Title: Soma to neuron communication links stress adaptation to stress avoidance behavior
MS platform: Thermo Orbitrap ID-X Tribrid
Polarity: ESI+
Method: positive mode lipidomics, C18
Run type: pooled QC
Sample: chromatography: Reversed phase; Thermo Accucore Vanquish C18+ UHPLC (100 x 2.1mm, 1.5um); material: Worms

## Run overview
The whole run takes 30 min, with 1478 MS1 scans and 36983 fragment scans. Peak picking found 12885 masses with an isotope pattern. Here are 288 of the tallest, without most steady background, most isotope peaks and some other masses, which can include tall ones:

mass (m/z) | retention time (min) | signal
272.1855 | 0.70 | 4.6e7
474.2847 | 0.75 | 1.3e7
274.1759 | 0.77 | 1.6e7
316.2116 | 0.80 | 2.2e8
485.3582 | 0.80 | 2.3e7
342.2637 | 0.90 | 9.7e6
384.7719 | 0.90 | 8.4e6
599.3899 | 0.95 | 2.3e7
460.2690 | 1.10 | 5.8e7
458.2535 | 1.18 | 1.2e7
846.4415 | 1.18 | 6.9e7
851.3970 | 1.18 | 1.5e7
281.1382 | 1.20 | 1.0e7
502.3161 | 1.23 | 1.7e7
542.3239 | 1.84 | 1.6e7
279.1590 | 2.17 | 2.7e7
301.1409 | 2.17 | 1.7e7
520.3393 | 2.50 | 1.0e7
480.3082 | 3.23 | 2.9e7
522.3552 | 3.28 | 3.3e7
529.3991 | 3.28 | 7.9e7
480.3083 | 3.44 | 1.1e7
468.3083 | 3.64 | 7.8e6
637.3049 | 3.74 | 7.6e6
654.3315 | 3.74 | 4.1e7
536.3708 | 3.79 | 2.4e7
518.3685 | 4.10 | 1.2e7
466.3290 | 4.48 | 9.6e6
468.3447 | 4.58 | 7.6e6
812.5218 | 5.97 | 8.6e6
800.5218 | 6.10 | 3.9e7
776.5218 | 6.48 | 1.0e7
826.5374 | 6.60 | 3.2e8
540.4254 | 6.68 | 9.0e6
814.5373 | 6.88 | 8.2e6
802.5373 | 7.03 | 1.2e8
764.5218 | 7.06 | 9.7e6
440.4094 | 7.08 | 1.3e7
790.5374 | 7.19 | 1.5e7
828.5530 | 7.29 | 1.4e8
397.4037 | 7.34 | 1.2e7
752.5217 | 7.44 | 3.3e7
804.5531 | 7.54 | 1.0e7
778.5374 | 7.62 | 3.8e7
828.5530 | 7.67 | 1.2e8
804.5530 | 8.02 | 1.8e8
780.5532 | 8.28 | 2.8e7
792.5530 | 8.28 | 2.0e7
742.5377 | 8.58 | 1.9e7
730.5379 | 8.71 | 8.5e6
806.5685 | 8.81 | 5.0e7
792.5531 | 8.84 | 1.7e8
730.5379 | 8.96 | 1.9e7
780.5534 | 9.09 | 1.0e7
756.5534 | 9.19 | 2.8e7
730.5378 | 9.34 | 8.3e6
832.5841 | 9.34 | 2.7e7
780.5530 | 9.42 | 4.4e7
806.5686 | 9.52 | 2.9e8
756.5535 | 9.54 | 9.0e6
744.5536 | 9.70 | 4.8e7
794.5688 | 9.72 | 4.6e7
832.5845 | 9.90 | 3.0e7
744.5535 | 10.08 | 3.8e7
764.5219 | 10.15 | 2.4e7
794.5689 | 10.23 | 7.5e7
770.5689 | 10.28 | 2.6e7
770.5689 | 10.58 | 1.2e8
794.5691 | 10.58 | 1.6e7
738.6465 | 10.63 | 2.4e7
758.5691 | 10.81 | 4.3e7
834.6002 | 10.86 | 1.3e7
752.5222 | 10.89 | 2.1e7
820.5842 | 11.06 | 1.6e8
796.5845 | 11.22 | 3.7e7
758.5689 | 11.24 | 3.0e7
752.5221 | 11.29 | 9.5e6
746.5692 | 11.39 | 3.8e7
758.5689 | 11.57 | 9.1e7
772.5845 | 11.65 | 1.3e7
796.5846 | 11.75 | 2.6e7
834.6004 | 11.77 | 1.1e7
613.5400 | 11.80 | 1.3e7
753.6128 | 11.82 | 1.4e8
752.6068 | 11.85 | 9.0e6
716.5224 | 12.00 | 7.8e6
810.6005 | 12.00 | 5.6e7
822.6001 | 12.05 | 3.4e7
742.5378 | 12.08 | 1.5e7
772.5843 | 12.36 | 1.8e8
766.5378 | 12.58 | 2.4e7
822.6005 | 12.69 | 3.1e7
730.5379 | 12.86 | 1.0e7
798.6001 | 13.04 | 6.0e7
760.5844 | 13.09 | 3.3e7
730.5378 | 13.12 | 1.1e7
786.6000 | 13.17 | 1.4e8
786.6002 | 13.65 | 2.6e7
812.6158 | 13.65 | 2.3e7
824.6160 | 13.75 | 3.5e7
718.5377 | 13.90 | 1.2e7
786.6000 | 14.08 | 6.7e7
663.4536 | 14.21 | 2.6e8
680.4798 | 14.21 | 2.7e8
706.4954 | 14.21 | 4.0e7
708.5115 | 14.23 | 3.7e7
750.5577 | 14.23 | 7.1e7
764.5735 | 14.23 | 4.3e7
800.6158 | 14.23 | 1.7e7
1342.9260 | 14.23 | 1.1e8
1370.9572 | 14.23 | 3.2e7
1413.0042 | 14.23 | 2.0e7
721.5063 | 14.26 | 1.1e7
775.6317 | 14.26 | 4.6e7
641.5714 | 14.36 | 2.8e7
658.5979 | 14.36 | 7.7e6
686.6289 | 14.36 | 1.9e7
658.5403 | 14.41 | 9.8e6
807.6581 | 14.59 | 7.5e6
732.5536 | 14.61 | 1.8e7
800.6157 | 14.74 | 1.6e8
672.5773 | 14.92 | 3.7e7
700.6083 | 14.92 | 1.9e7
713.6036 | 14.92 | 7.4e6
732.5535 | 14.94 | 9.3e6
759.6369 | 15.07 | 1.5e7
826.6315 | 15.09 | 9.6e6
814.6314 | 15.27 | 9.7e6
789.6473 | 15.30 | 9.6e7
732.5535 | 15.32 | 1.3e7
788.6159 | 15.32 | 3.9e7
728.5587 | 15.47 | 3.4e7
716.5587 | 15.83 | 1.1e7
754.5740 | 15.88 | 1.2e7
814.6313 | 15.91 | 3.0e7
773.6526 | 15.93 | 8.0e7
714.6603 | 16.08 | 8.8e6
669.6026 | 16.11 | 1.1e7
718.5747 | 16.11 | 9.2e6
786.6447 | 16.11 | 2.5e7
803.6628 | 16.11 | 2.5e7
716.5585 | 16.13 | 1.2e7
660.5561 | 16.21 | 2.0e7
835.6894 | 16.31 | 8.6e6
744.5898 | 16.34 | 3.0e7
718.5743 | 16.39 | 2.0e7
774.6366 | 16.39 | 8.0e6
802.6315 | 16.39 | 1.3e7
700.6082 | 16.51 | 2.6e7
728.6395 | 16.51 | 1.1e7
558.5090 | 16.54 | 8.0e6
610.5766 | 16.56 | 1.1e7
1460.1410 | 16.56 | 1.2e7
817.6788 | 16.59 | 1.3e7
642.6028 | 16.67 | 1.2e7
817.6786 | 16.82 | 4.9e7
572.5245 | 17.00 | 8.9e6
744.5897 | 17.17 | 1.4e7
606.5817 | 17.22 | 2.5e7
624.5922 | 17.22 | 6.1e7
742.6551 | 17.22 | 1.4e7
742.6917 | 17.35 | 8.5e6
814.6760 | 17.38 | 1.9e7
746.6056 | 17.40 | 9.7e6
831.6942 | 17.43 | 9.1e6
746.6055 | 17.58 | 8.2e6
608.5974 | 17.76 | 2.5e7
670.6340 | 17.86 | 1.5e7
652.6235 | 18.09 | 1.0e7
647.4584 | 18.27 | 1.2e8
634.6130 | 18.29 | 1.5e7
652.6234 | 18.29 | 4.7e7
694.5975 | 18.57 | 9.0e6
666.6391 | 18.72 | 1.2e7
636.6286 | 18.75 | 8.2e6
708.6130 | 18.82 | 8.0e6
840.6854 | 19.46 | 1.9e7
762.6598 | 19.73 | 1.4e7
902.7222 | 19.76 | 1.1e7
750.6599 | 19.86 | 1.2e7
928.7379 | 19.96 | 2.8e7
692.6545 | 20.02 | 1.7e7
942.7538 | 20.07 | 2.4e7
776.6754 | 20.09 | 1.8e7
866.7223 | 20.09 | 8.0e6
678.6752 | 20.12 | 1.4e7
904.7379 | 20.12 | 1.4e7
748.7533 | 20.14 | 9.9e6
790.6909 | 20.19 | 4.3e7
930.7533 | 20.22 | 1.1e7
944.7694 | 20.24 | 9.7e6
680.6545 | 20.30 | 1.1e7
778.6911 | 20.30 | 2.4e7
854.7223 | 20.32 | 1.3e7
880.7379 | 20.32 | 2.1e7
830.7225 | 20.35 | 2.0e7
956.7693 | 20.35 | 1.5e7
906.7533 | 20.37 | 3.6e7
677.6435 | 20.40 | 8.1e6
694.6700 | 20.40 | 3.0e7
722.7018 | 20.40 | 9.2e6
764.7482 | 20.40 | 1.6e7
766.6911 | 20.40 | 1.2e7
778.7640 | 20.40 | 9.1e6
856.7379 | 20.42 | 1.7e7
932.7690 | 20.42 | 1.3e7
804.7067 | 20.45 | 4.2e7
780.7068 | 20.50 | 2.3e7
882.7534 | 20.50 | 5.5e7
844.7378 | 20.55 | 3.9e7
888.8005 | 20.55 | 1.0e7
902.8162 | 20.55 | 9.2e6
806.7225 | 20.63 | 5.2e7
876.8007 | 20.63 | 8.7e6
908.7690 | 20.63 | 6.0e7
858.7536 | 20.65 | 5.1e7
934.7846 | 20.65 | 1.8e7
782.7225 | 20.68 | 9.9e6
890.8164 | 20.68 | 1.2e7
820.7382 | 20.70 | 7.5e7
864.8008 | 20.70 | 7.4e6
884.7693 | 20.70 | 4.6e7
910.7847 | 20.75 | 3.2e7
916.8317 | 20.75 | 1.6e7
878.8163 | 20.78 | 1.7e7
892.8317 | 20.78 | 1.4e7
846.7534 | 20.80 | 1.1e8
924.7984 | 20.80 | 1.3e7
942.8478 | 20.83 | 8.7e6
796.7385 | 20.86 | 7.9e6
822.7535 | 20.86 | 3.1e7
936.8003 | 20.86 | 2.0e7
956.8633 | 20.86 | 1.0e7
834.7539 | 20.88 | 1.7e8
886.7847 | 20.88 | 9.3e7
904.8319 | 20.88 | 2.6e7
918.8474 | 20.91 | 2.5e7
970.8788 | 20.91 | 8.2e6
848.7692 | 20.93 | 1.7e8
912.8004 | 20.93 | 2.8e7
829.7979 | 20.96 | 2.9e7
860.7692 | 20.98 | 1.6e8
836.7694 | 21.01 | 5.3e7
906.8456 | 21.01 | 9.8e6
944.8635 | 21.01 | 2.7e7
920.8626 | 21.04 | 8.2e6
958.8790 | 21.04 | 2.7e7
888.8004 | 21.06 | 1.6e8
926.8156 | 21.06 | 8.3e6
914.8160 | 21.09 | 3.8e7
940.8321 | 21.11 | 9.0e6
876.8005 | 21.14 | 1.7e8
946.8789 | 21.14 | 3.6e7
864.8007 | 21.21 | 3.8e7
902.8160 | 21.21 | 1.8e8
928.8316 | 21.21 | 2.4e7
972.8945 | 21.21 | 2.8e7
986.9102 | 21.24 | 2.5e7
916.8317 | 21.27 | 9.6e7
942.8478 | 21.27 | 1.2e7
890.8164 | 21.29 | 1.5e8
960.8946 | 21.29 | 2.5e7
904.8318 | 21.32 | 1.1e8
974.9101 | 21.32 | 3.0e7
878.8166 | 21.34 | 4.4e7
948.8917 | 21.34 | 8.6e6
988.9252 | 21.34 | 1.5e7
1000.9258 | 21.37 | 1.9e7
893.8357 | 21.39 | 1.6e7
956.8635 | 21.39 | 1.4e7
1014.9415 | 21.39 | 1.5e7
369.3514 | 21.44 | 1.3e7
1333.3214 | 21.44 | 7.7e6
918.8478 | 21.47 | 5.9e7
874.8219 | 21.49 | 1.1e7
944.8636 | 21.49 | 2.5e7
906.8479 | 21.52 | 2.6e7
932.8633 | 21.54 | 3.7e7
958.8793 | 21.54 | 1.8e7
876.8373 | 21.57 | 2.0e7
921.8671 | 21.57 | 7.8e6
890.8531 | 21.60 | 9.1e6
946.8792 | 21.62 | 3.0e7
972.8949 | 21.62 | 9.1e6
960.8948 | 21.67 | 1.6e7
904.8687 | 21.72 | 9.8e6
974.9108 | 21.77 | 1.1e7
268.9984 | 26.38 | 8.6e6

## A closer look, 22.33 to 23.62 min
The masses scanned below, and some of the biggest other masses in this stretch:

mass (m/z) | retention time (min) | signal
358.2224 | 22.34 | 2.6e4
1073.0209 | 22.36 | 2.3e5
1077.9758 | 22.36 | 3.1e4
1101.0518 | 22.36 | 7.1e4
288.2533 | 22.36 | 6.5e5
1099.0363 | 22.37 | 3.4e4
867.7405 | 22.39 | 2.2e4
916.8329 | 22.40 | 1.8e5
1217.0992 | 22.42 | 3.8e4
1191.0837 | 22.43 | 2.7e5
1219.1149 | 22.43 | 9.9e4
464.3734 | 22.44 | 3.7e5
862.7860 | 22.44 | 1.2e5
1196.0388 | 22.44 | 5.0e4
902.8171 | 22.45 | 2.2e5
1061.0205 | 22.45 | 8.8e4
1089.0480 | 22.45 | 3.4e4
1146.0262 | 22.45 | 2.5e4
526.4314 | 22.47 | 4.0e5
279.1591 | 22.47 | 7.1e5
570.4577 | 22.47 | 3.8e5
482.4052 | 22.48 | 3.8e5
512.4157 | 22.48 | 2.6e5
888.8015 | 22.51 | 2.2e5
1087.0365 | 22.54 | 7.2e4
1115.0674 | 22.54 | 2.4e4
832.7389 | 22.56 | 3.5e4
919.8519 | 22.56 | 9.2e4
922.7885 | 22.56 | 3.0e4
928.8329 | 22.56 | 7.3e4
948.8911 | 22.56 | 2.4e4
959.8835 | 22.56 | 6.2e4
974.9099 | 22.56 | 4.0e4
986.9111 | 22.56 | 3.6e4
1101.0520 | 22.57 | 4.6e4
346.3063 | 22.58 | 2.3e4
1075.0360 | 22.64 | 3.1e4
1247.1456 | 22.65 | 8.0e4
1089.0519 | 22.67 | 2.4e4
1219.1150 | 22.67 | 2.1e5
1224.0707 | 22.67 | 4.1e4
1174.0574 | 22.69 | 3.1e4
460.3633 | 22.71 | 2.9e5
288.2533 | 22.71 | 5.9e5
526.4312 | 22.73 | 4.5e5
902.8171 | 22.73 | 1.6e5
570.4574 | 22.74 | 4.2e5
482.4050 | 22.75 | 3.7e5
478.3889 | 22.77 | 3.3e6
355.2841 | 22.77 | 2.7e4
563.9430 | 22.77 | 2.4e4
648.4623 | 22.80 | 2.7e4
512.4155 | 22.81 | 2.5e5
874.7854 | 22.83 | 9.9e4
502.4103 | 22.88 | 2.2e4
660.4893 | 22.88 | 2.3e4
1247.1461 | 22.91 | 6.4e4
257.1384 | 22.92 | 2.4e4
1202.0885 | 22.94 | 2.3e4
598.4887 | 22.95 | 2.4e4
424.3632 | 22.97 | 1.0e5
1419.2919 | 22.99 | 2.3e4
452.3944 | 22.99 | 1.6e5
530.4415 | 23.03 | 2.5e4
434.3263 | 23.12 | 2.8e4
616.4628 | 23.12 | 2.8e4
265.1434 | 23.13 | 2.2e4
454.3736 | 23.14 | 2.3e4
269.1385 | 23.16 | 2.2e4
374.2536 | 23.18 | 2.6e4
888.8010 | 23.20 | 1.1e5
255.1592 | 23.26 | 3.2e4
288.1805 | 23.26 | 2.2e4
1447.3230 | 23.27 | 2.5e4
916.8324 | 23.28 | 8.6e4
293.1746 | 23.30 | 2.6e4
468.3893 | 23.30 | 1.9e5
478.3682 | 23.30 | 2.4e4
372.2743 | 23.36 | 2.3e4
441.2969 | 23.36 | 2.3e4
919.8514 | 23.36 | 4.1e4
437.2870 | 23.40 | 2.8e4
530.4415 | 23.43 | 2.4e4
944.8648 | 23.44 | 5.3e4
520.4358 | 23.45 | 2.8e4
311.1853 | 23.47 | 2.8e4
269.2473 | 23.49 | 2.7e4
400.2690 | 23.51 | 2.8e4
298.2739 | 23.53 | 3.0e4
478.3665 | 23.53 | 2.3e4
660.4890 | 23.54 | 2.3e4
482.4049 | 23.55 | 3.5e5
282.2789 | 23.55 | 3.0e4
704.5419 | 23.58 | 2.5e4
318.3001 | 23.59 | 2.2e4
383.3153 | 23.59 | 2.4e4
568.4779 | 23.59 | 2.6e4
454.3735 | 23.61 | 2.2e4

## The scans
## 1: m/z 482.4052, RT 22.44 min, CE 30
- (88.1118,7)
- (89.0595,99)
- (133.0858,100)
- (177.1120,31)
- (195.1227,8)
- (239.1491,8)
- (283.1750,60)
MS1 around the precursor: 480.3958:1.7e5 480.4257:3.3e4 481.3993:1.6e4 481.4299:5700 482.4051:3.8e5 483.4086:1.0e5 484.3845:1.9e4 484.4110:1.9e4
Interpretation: Ion C25H56NO7+, likely [M+NH4]+ of C25H52O7; structure open.
Fragment ions: 283.1750 C12H27O7+; 239.1491 C10H23O6+; 195.1227 C8H19O5+
Structure candidates for C25H52O7 [M+NH4]+, most likely first: CCCCCCCCCCCCCOCCOCCOCCOCCOCCOCCO (28%); CCCCCCCCCCCC(C)OCCOCCOCCOCCOCCOCCO (in silico) (6%); none of these (66%)

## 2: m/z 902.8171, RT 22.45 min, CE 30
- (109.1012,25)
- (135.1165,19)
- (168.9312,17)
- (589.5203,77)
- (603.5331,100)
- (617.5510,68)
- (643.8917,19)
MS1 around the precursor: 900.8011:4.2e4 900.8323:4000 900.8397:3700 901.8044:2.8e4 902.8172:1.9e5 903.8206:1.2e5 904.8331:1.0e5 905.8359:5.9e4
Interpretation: Lipid: TG 54:3 (C57H104O6, [M+NH4]+).
Fragment ions: 603.5331 C39H71O4+; 135.1165 C10H15+; 109.1012 C8H13+

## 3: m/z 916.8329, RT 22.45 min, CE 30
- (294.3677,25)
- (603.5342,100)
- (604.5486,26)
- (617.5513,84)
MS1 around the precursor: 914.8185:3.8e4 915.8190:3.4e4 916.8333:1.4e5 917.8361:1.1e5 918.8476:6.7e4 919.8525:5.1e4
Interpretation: Composition C58H110NO6+; not identified further.
Fragment ions: 604.5486 C35H74NO6+; 603.5342 C39H71O4+

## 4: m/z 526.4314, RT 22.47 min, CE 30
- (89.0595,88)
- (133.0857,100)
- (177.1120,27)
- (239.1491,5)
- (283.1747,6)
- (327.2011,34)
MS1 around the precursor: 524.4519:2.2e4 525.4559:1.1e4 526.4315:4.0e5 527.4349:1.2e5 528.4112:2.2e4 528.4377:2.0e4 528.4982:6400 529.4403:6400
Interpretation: Ion C27H60NO8+, likely [M+NH4]+ of C27H56O8; structure open.
Fragment ions: 327.2011 C14H31O8+; 283.1747 C12H27O7+; 239.1491 C10H23O6+
Structure candidates for C27H56O8 [M+NH4]+, most likely first: CCCCCCCCCCCCCOCCOCCOCCOCCOCCOCCOCCO (19%); CCCCCCCCCCCC(C)OCCOCCOCCOCCOCCOCCOCCO (in silico) (10%); none of these (71%)

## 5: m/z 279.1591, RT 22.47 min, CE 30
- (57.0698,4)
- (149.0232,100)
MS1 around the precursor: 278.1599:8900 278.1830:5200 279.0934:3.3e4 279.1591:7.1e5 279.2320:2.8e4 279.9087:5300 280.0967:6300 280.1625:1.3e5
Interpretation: Composition C16H23O4+; not identified further.
Fragment ions: 149.0232 C8H5O3+; 57.0698 C4H9+

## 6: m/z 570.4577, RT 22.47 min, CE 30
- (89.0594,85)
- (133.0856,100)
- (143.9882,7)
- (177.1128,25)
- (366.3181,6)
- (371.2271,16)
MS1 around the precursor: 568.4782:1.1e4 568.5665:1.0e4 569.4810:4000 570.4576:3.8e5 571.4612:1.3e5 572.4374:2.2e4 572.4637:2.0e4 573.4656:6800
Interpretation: Ion C29H64NO9+, likely [M+NH4]+ of C29H60O9; structure open.
Fragment ions: 371.2271 C16H35O9+; 133.0856 C6H13O3+; 89.0594 C4H9O2+
Structure candidates for C29H60O9 [M+NH4]+, most likely first: CCCCCCCCCCCC(C)OCCOCCOCCOCCOCCOCCOCCOCCO (26%); CCCCCCCCCCCCCOCCOCCOCCOCCOCCOCCOCCOCCO (14%); CCCCCCCCCCC(CC)OCCOCCOCCOCCOCCOCCOCCOCCO (in silico) (4%); CCCCCCC(CCCCCC)OCCOCCOCCOCCOCCOCCOCCOCCO (in silico) (3%); none of these (53%)

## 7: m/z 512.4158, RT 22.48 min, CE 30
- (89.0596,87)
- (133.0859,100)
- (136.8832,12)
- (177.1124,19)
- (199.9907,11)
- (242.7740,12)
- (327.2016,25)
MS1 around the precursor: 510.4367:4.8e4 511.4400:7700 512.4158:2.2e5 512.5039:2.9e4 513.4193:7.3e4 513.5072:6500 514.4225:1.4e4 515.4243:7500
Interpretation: Ion C26H58NO8+, likely [M+NH4]+ of C26H54O8; structure open.
Fragment ions: 327.2016 C14H31O8+; 177.1124 C8H17O4+; 133.0859 C6H13O3+; 89.0596 C4H9O2+

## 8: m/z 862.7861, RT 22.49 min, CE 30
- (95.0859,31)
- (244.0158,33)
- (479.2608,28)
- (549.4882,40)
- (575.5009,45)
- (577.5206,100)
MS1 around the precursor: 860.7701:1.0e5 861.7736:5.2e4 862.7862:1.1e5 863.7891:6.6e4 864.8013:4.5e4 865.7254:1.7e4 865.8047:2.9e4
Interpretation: Lipid: TG 51:2 (C54H100O6, [M+NH4]+).
Fragment ions: 575.5009 C37H67O4+; 549.4882 C35H65O4+; 95.0859 C7H11+

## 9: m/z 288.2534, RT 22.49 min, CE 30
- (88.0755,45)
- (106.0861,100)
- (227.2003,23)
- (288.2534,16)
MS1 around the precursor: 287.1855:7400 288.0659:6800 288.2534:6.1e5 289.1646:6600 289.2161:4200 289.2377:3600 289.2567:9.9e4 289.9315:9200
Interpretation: C16H33NO3, seen as [M+H]+. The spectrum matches Lauryl diethanolamide, CCCCCCCCCCCC(=O)N(CCO)CCO (MSI level 2). Chain, branch and double-bond positions are not determined.
Fragment ions: 288.2534 precursor; 227.2003 C14H27O2+; 106.0861 C4H12NO2+; 88.0755 C4H10NO+

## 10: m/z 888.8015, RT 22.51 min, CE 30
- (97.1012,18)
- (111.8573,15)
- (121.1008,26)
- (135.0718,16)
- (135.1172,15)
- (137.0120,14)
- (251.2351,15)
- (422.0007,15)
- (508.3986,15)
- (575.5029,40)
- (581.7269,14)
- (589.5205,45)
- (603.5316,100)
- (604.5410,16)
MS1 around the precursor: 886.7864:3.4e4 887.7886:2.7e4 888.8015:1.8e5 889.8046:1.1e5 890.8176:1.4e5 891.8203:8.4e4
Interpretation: [M+NH4]+ of TG 53:3, C56H102O6 (rule-based lipid annotation).
Fragment ions: 604.5410 C39H72O4+•; 575.5029 C37H67O4+; 508.3986 C30H54NO5+; 135.1172 C10H15+; 121.1008 C9H13+; 97.1012 C7H13+

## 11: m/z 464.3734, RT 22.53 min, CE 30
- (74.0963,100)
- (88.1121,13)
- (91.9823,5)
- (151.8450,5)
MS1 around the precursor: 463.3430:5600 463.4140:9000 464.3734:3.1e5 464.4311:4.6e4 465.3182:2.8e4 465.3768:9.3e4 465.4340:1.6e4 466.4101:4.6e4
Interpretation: Composition C28H50NO4+; not identified further.
Fragment ions: 88.1121 C5H14N+; 74.0963 C4H12N+

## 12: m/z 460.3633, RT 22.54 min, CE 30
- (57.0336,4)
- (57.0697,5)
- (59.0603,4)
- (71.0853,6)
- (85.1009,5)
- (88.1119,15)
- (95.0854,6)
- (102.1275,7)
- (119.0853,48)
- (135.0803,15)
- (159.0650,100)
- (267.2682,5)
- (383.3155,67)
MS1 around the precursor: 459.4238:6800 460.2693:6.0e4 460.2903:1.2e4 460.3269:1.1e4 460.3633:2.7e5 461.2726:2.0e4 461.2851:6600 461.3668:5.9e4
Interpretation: Composition C25H50NO6+; not identified further.
Fragment ions: 383.3155 C23H43O4+; 267.2682 C18H35O+; 159.0650 C7H11O4+; 135.0803 C9H11O+; 119.0853 C9H11+; 95.0854 C7H11+; 85.1009 C6H13+; 71.0853 C5H11+; 57.0697 C4H9+; 57.0336 C3H5O+

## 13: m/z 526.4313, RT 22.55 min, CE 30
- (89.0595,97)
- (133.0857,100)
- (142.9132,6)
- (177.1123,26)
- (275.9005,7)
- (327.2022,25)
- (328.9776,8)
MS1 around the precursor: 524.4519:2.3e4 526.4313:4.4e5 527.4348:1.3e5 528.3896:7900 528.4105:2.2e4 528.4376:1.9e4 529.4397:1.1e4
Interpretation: Ion C27H60NO8+, likely [M+NH4]+ of C27H56O8; structure open.
Structure candidates for C27H56O8 [M+NH4]+, most likely first: CCCCCCCCCCCCCOCCOCCOCCOCCOCCOCCOCCO (19%); CCCCCCCCCCCC(C)OCCOCCOCCOCCOCCOCCOCCO (in silico) (10%); none of these (71%)

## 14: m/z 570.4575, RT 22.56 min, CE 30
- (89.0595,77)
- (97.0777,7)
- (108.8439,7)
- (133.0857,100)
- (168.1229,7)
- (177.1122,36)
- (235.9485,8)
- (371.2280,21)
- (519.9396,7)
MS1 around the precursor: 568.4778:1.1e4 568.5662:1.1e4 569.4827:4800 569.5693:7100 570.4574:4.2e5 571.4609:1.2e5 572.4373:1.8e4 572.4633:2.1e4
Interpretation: Ion C29H64NO9+, likely [M+NH4]+ of C29H60O9; structure open. Class: Organooxygen compounds.
Fragment ions: 177.1122 C8H17O4+; 133.0857 C6H13O3+; 89.0595 C4H9O2+
Structure candidates for C29H60O9 [M+NH4]+, most likely first: CCCCCCCCCCCC(C)OCCOCCOCCOCCOCCOCCOCCOCCO (26%); CCCCCCCCCCCCCOCCOCCOCCOCCOCCOCCOCCOCCO (14%); CCCCCCCCCCC(CC)OCCOCCOCCOCCOCCOCCOCCOCCO (in silico) (4%); CCCCCCC(CCCCCC)OCCOCCOCCOCCOCCOCCOCCOCCO (in silico) (3%); none of these (53%)

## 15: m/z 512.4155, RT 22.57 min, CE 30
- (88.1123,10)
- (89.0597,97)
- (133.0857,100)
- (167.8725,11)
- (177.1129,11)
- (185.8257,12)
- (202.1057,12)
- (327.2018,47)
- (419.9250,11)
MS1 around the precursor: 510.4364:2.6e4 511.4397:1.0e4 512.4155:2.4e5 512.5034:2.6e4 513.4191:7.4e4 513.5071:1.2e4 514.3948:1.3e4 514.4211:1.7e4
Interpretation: Ion C26H58NO8+, likely [M+NH4]+ of C26H54O8; structure open.
Fragment ions: 133.0857 C6H13O3+; 89.0597 C4H9O2+

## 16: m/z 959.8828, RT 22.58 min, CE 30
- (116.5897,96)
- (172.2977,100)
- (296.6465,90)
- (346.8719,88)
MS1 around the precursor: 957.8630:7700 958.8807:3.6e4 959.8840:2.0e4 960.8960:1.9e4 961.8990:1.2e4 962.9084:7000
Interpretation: Tentative composition C61H116NO6+. What was isolated is the M+1 isotope of that ion.

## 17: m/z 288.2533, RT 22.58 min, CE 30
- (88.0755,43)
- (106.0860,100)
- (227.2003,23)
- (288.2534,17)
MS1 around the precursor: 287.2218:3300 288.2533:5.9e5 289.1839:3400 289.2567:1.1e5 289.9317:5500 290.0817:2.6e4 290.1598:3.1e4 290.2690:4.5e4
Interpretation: C16H33NO3, seen as [M+H]+. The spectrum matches Lauryl diethanolamide, CCCCCCCCCCCC(=O)N(CCO)CCO (MSI level 2). Chain, branch and double-bond positions are not determined.
Fragment ions: 288.2534 precursor; 227.2003 C14H27O2+; 106.0860 C4H12NO2+; 88.0755 C4H10NO+

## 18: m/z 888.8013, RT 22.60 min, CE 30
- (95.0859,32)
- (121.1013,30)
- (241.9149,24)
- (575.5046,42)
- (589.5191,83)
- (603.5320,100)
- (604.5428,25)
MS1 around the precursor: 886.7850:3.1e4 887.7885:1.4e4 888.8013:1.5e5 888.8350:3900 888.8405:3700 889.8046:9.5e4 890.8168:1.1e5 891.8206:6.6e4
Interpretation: [M+NH4]+ of TG 53:3, C56H102O6 (rule-based lipid annotation). Sum composition; the individual chains are not resolved.
Fragment ions: 604.5428 C39H72O4+•; 603.5320 C39H71O4+; 589.5191 C38H69O4+; 121.1013 C9H13+; 95.0859 C7H11+

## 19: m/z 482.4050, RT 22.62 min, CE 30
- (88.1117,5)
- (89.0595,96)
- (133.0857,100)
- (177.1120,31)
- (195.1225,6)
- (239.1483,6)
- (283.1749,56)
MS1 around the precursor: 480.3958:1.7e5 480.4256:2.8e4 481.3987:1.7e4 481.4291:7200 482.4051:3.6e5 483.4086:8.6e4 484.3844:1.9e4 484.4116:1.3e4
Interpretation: Ion C25H56NO7+, likely [M+NH4]+ of C25H52O7; structure open.
Fragment ions: 283.1749 C12H27O7+; 239.1483 C10H23O6+; 195.1225 C8H19O5+
Structure candidates for C25H52O7 [M+NH4]+, most likely first: CCCCCCCCCCCCCOCCOCCOCCOCCOCCOCCO (28%); CCCCCCCCCCCC(C)OCCOCCOCCOCCOCCOCCO (in silico) (6%); none of these (66%)

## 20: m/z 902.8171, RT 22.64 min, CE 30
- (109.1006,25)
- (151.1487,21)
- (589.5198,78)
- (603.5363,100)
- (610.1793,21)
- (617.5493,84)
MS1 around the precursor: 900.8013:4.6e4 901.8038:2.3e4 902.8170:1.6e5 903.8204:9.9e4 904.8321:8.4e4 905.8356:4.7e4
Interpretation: Lipid: TG 54:3 (C57H104O6, [M+NH4]+).
Fragment ions: 617.5493 C40H73O4+; 151.1487 C11H19+; 109.1006 C8H13+

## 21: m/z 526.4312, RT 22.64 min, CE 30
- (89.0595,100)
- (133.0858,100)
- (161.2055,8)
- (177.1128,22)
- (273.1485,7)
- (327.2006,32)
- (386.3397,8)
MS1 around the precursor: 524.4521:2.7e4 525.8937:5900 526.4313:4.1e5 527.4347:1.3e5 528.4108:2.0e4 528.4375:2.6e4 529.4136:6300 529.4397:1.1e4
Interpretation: Ion C27H60NO8+, likely [M+NH4]+ of C27H56O8; structure open. Class: Organooxygen compounds.
Fragment ions: 327.2006 C14H31O8+
Structure candidates for C27H56O8 [M+NH4]+, most likely first: CCCCCCCCCCCCCOCCOCCOCCOCCOCCOCCOCCO (19%); CCCCCCCCCCCC(C)OCCOCCOCCOCCOCCOCCOCCO (in silico) (10%); none of these (71%)

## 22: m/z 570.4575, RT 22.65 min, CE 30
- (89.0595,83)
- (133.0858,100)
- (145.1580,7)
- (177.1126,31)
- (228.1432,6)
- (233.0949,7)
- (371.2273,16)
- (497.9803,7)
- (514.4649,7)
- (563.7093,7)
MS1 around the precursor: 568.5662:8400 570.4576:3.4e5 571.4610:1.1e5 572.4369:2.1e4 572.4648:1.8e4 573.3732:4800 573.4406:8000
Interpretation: Ion C29H64NO9+, likely [M+NH4]+ of C29H60O9; structure open. Class: Organooxygen compounds.
Fragment ions: 371.2273 C16H35O9+; 177.1126 C8H17O4+; 145.1580 C9H21O+; 133.0858 C6H13O3+; 89.0595 C4H9O2+
Structure candidates for C29H60O9 [M+NH4]+, most likely first: CCCCCCCCCCCC(C)OCCOCCOCCOCCOCCOCCOCCOCCO (26%); CCCCCCCCCCCCCOCCOCCOCCOCCOCCOCCOCCOCCO (14%); CCCCCCCCCCC(CC)OCCOCCOCCOCCOCCOCCOCCOCCO (in silico) (4%); CCCCCCC(CCCCCC)OCCOCCOCCOCCOCCOCCOCCOCCO (in silico) (3%); none of these (53%)

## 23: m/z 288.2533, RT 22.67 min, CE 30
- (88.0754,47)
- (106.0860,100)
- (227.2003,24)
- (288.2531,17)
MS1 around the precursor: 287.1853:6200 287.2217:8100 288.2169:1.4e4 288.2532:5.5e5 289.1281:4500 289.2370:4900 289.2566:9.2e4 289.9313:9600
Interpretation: [M+H]+ of Lauryl diethanolamide (C16H33NO3); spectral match. CCCCCCCCCCCC(=O)N(CCO)CCO Chain isomers are possible.
Fragment ions: 288.2531 precursor; 227.2003 C14H27O2+; 106.0860 C4H12NO2+; 88.0754 C4H10NO+

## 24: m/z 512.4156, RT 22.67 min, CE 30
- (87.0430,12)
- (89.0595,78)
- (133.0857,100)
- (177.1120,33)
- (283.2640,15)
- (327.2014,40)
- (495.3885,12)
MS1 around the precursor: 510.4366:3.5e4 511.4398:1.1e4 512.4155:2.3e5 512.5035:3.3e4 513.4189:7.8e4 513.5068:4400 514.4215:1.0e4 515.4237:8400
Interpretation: Ion C26H58NO8+, likely [M+NH4]+ of C26H54O8; structure open.
Fragment ions: 495.3885 C26H55O8+; 327.2014 C14H31O8+; 177.1120 C8H17O4+; 133.0857 C6H13O3+; 89.0595 C4H9O2+; 87.0430 C4H7O2+

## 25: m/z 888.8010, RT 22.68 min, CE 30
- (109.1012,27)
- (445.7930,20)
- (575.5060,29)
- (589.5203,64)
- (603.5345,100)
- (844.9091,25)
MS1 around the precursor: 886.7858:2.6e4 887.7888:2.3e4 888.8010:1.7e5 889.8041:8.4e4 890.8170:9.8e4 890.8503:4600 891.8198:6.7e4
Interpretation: triacylglycerol; TG 53:3; C56H102O6; [M+NH4]+. Sum composition; the individual chains are not resolved.
Fragment ions: 603.5345 C39H71O4+; 109.1012 C8H13+

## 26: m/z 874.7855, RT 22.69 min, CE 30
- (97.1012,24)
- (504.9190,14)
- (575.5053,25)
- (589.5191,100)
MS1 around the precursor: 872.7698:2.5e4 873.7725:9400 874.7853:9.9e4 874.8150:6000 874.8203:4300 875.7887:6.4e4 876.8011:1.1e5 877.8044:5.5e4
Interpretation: Tentative composition C55H104NO6+.
Fragment ions: 589.5191 C38H69O4+; 97.1012 C7H13+

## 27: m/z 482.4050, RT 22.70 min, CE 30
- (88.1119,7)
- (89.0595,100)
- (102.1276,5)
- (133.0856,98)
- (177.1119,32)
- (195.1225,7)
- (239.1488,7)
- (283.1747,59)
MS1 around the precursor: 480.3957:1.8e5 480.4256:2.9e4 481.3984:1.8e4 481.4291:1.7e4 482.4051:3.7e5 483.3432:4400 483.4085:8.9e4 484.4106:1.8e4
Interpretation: Ion C25H56NO7+, likely [M+NH4]+ of C25H52O7; structure open.
Fragment ions: 283.1747 C12H27O7+; 239.1488 C10H23O6+; 195.1225 C8H19O5+
Structure candidates for C25H52O7 [M+NH4]+, most likely first: CCCCCCCCCCCCCOCCOCCOCCOCCOCCOCCO (28%); CCCCCCCCCCCC(C)OCCOCCOCCOCCOCCOCCO (in silico) (6%); none of these (66%)

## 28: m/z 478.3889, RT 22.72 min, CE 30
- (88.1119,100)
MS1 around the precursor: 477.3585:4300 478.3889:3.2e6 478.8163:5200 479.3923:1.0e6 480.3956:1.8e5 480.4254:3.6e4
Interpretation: Composition C29H52NO4+; not identified further.
Fragment ions: 88.1119 C5H14N+

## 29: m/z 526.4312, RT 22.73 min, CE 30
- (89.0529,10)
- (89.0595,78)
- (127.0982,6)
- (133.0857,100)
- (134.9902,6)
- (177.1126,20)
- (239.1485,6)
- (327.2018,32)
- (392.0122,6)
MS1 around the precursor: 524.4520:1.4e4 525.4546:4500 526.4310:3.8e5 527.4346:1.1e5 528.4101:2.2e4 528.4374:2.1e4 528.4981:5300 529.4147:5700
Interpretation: Ion C27H60NO8+, likely [M+NH4]+ of C27H56O8; structure open. Class: Organooxygen compounds.
Fragment ions: 239.1485 C10H23O6+
Structure candidates for C27H56O8 [M+NH4]+, most likely first: CCCCCCCCCCCCCOCCOCCOCCOCCOCCOCCOCCO (19%); CCCCCCCCCCCC(C)OCCOCCOCCOCCOCCOCCOCCO (in silico) (10%); none of these (71%)

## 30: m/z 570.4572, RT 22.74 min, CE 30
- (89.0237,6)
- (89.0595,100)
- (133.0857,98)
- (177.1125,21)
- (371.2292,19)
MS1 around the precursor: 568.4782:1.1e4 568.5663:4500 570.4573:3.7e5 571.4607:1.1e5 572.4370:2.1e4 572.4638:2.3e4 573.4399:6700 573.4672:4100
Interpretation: Ion C29H64NO9+, likely [M+NH4]+ of C29H60O9; structure open. Class: Organooxygen compounds.
Fragment ions: 177.1125 C8H17O4+; 133.0857 C6H13O3+; 89.0595 C4H9O2+; 89.0237 C3H5O3+
Structure candidates for C29H60O9 [M+NH4]+, most likely first: CCCCCCCCCCCC(C)OCCOCCOCCOCCOCCOCCOCCOCCO (26%); CCCCCCCCCCCCCOCCOCCOCCOCCOCCOCCOCCOCCO (14%); CCCCCCCCCCC(CC)OCCOCCOCCOCCOCCOCCOCCOCCO (in silico) (4%); CCCCCCC(CCCCCC)OCCOCCOCCOCCOCCOCCOCCOCCO (in silico) (3%); none of these (53%)

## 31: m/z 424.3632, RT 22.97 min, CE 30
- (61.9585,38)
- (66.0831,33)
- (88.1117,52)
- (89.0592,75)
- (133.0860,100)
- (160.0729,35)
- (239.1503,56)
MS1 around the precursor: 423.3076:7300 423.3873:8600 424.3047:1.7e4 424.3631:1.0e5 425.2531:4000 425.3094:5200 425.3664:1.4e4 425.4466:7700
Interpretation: Composition C22H50NO6+; not identified further.

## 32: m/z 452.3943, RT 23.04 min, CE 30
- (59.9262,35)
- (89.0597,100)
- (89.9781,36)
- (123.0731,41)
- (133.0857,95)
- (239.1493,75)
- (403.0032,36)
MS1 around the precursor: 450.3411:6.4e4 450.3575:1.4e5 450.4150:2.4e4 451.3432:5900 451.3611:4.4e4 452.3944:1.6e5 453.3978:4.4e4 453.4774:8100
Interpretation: Ion C24H54NO6+, likely [M+NH4]+ of C24H50O6; structure open.
Fragment ions: 239.1493 C10H23O6+

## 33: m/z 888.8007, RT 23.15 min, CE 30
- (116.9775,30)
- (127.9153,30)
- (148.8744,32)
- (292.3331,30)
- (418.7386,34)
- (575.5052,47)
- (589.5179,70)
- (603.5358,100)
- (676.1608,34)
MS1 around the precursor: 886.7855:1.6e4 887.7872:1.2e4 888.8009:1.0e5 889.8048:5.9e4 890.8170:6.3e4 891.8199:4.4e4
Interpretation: Level 3: TG 53:3 | C56H102O6 | [M+NH4]+.
Fragment ions: 589.5179 C38H69O4+

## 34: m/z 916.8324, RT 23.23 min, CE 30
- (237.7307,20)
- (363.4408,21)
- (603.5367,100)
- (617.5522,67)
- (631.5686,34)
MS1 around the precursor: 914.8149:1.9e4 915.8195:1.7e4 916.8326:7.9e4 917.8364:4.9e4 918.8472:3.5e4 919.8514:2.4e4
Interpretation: [M+NH4]+ of TG 55:3, C58H106O6 (rule-based lipid annotation). Sum composition; the individual chains are not resolved.

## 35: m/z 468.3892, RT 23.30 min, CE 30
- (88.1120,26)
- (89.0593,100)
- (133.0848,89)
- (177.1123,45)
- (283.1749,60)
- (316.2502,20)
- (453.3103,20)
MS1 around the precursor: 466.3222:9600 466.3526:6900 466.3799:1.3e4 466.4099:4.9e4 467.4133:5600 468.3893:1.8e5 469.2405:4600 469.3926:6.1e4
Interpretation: Composition C24H54NO7+; not identified further. Class: Organooxygen compounds.
Fragment ions: 283.1749 C12H27O7+

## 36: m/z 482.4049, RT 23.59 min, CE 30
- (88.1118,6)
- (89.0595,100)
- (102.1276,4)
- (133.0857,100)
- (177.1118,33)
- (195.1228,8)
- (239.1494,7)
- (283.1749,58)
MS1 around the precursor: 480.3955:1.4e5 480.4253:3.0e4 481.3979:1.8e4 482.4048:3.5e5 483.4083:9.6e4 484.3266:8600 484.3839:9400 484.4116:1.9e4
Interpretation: Ion C25H56NO7+, likely [M+NH4]+ of C25H52O7; structure open.
Fragment ions: 283.1749 C12H27O7+; 239.1494 C10H23O6+; 195.1228 C8H19O5+
Structure candidates for C25H52O7 [M+NH4]+, most likely first: CCCCCCCCCCCCCOCCOCCOCCOCCOCCOCCO (27%); CCCCCCCCCCCC(C)OCCOCCOCCOCCOCCOCCO (in silico) (8%); none of these (65%)

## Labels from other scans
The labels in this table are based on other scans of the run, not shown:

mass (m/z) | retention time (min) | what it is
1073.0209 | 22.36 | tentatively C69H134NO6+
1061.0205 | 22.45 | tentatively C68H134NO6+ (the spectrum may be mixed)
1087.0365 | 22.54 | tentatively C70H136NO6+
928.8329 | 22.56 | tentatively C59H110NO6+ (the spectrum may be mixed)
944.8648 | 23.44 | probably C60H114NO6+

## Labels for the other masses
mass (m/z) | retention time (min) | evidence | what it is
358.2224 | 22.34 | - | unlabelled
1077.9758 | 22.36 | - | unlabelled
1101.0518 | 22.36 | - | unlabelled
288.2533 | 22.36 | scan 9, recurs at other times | putatively Lauryl diethanolamide or an isomer, C16H33NO3 [M+H]+, usually a lab contaminant (perhaps background, or a peak's tail)
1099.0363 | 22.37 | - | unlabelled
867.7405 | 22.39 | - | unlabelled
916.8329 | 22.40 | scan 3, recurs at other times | C58H110NO6+ (perhaps background, or a peak's tail)
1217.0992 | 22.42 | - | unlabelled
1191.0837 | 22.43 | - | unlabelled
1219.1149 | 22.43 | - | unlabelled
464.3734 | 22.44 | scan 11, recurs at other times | C28H50NO4+ (perhaps background, or a peak's tail)
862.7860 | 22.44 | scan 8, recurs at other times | TG 51:2, C54H100O6 [M+NH4]+ (perhaps background, or a peak's tail)
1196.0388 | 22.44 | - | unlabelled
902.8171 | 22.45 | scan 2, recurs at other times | TG 54:3, C57H104O6 [M+NH4]+ (perhaps background, or a peak's tail)
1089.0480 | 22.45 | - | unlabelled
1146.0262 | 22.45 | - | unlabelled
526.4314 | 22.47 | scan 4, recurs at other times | probably C27H56O8 [M+NH4]+ (perhaps background, or a peak's tail)
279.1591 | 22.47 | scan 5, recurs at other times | C16H23O4+ (perhaps background, or a peak's tail)
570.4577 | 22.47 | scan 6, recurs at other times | probably C29H60O9 [M+NH4]+ (perhaps background, or a peak's tail)
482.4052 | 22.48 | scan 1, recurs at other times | probably C25H52O7 [M+NH4]+ (perhaps background, or a peak's tail)
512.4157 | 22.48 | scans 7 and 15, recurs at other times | probably C26H54O8 [M+NH4]+ (perhaps background, or a peak's tail)
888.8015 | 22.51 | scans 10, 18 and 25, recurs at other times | TG 53:3, C56H102O6 [M+NH4]+ (perhaps background, or a peak's tail)
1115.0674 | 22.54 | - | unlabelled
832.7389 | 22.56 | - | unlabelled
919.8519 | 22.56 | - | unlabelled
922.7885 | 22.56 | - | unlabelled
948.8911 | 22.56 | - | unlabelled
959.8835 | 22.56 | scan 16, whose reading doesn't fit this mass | unlabelled
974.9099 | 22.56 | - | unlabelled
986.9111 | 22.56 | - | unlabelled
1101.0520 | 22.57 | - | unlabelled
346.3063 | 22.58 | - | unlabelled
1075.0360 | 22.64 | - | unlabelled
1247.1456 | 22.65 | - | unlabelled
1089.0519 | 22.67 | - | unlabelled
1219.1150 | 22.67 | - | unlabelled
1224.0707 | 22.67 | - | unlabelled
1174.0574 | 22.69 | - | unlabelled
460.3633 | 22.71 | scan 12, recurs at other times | C25H50NO6+ (perhaps background, or a peak's tail)
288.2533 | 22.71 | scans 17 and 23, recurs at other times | putatively Lauryl diethanolamide or an isomer, C16H33NO3 [M+H]+, usually a lab contaminant (perhaps background, or a peak's tail)
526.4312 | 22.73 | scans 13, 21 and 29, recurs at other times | probably C27H56O8 [M+NH4]+ (perhaps background, or a peak's tail)
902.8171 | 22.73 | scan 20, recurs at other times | TG 54:3, C57H104O6 [M+NH4]+ (perhaps background, or a peak's tail)
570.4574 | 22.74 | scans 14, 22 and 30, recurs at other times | probably C29H60O9 [M+NH4]+ (perhaps background, or a peak's tail)
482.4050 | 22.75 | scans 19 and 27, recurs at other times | probably C25H52O7 [M+NH4]+ (perhaps background, or a peak's tail)
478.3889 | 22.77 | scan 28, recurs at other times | C29H52NO4+ (perhaps background, or a peak's tail)
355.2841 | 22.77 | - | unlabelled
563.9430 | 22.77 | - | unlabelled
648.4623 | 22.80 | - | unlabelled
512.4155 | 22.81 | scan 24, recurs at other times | probably C26H54O8 [M+NH4]+ (perhaps background, or a peak's tail)
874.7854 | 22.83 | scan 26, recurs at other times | tentatively C55H104NO6+ (perhaps background, or a peak's tail)
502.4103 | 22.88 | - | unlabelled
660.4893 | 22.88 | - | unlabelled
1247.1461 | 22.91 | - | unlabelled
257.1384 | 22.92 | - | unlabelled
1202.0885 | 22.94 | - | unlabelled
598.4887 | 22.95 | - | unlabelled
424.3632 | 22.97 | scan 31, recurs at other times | C22H50NO6+ (perhaps background, or a peak's tail)
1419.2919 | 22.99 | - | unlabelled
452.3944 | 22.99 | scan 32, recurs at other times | probably C24H50O6 [M+NH4]+ (perhaps background, or a peak's tail)
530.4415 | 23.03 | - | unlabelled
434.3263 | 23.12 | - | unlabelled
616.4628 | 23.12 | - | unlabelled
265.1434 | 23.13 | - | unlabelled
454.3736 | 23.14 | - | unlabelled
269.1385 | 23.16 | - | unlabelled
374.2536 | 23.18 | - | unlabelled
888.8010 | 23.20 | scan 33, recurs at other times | TG 53:3, C56H102O6 [M+NH4]+ (perhaps background, or a peak's tail)
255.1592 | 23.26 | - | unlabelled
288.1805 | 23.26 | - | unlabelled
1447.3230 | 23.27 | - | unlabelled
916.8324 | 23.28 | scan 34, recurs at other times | TG 55:3, C58H106O6 [M+NH4]+ (perhaps background, or a peak's tail)
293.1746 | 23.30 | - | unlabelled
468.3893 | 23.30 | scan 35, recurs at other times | C24H54NO7+ (perhaps background, or a peak's tail)
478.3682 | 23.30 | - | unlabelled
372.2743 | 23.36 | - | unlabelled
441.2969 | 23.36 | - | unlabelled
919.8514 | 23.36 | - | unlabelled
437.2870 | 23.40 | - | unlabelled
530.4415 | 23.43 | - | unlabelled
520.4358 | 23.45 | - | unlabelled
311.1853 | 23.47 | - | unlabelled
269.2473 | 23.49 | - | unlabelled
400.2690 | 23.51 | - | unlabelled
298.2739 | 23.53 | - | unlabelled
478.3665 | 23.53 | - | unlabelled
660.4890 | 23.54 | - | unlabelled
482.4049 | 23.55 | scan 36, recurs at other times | probably C25H52O7 [M+NH4]+ (perhaps background, or a peak's tail)
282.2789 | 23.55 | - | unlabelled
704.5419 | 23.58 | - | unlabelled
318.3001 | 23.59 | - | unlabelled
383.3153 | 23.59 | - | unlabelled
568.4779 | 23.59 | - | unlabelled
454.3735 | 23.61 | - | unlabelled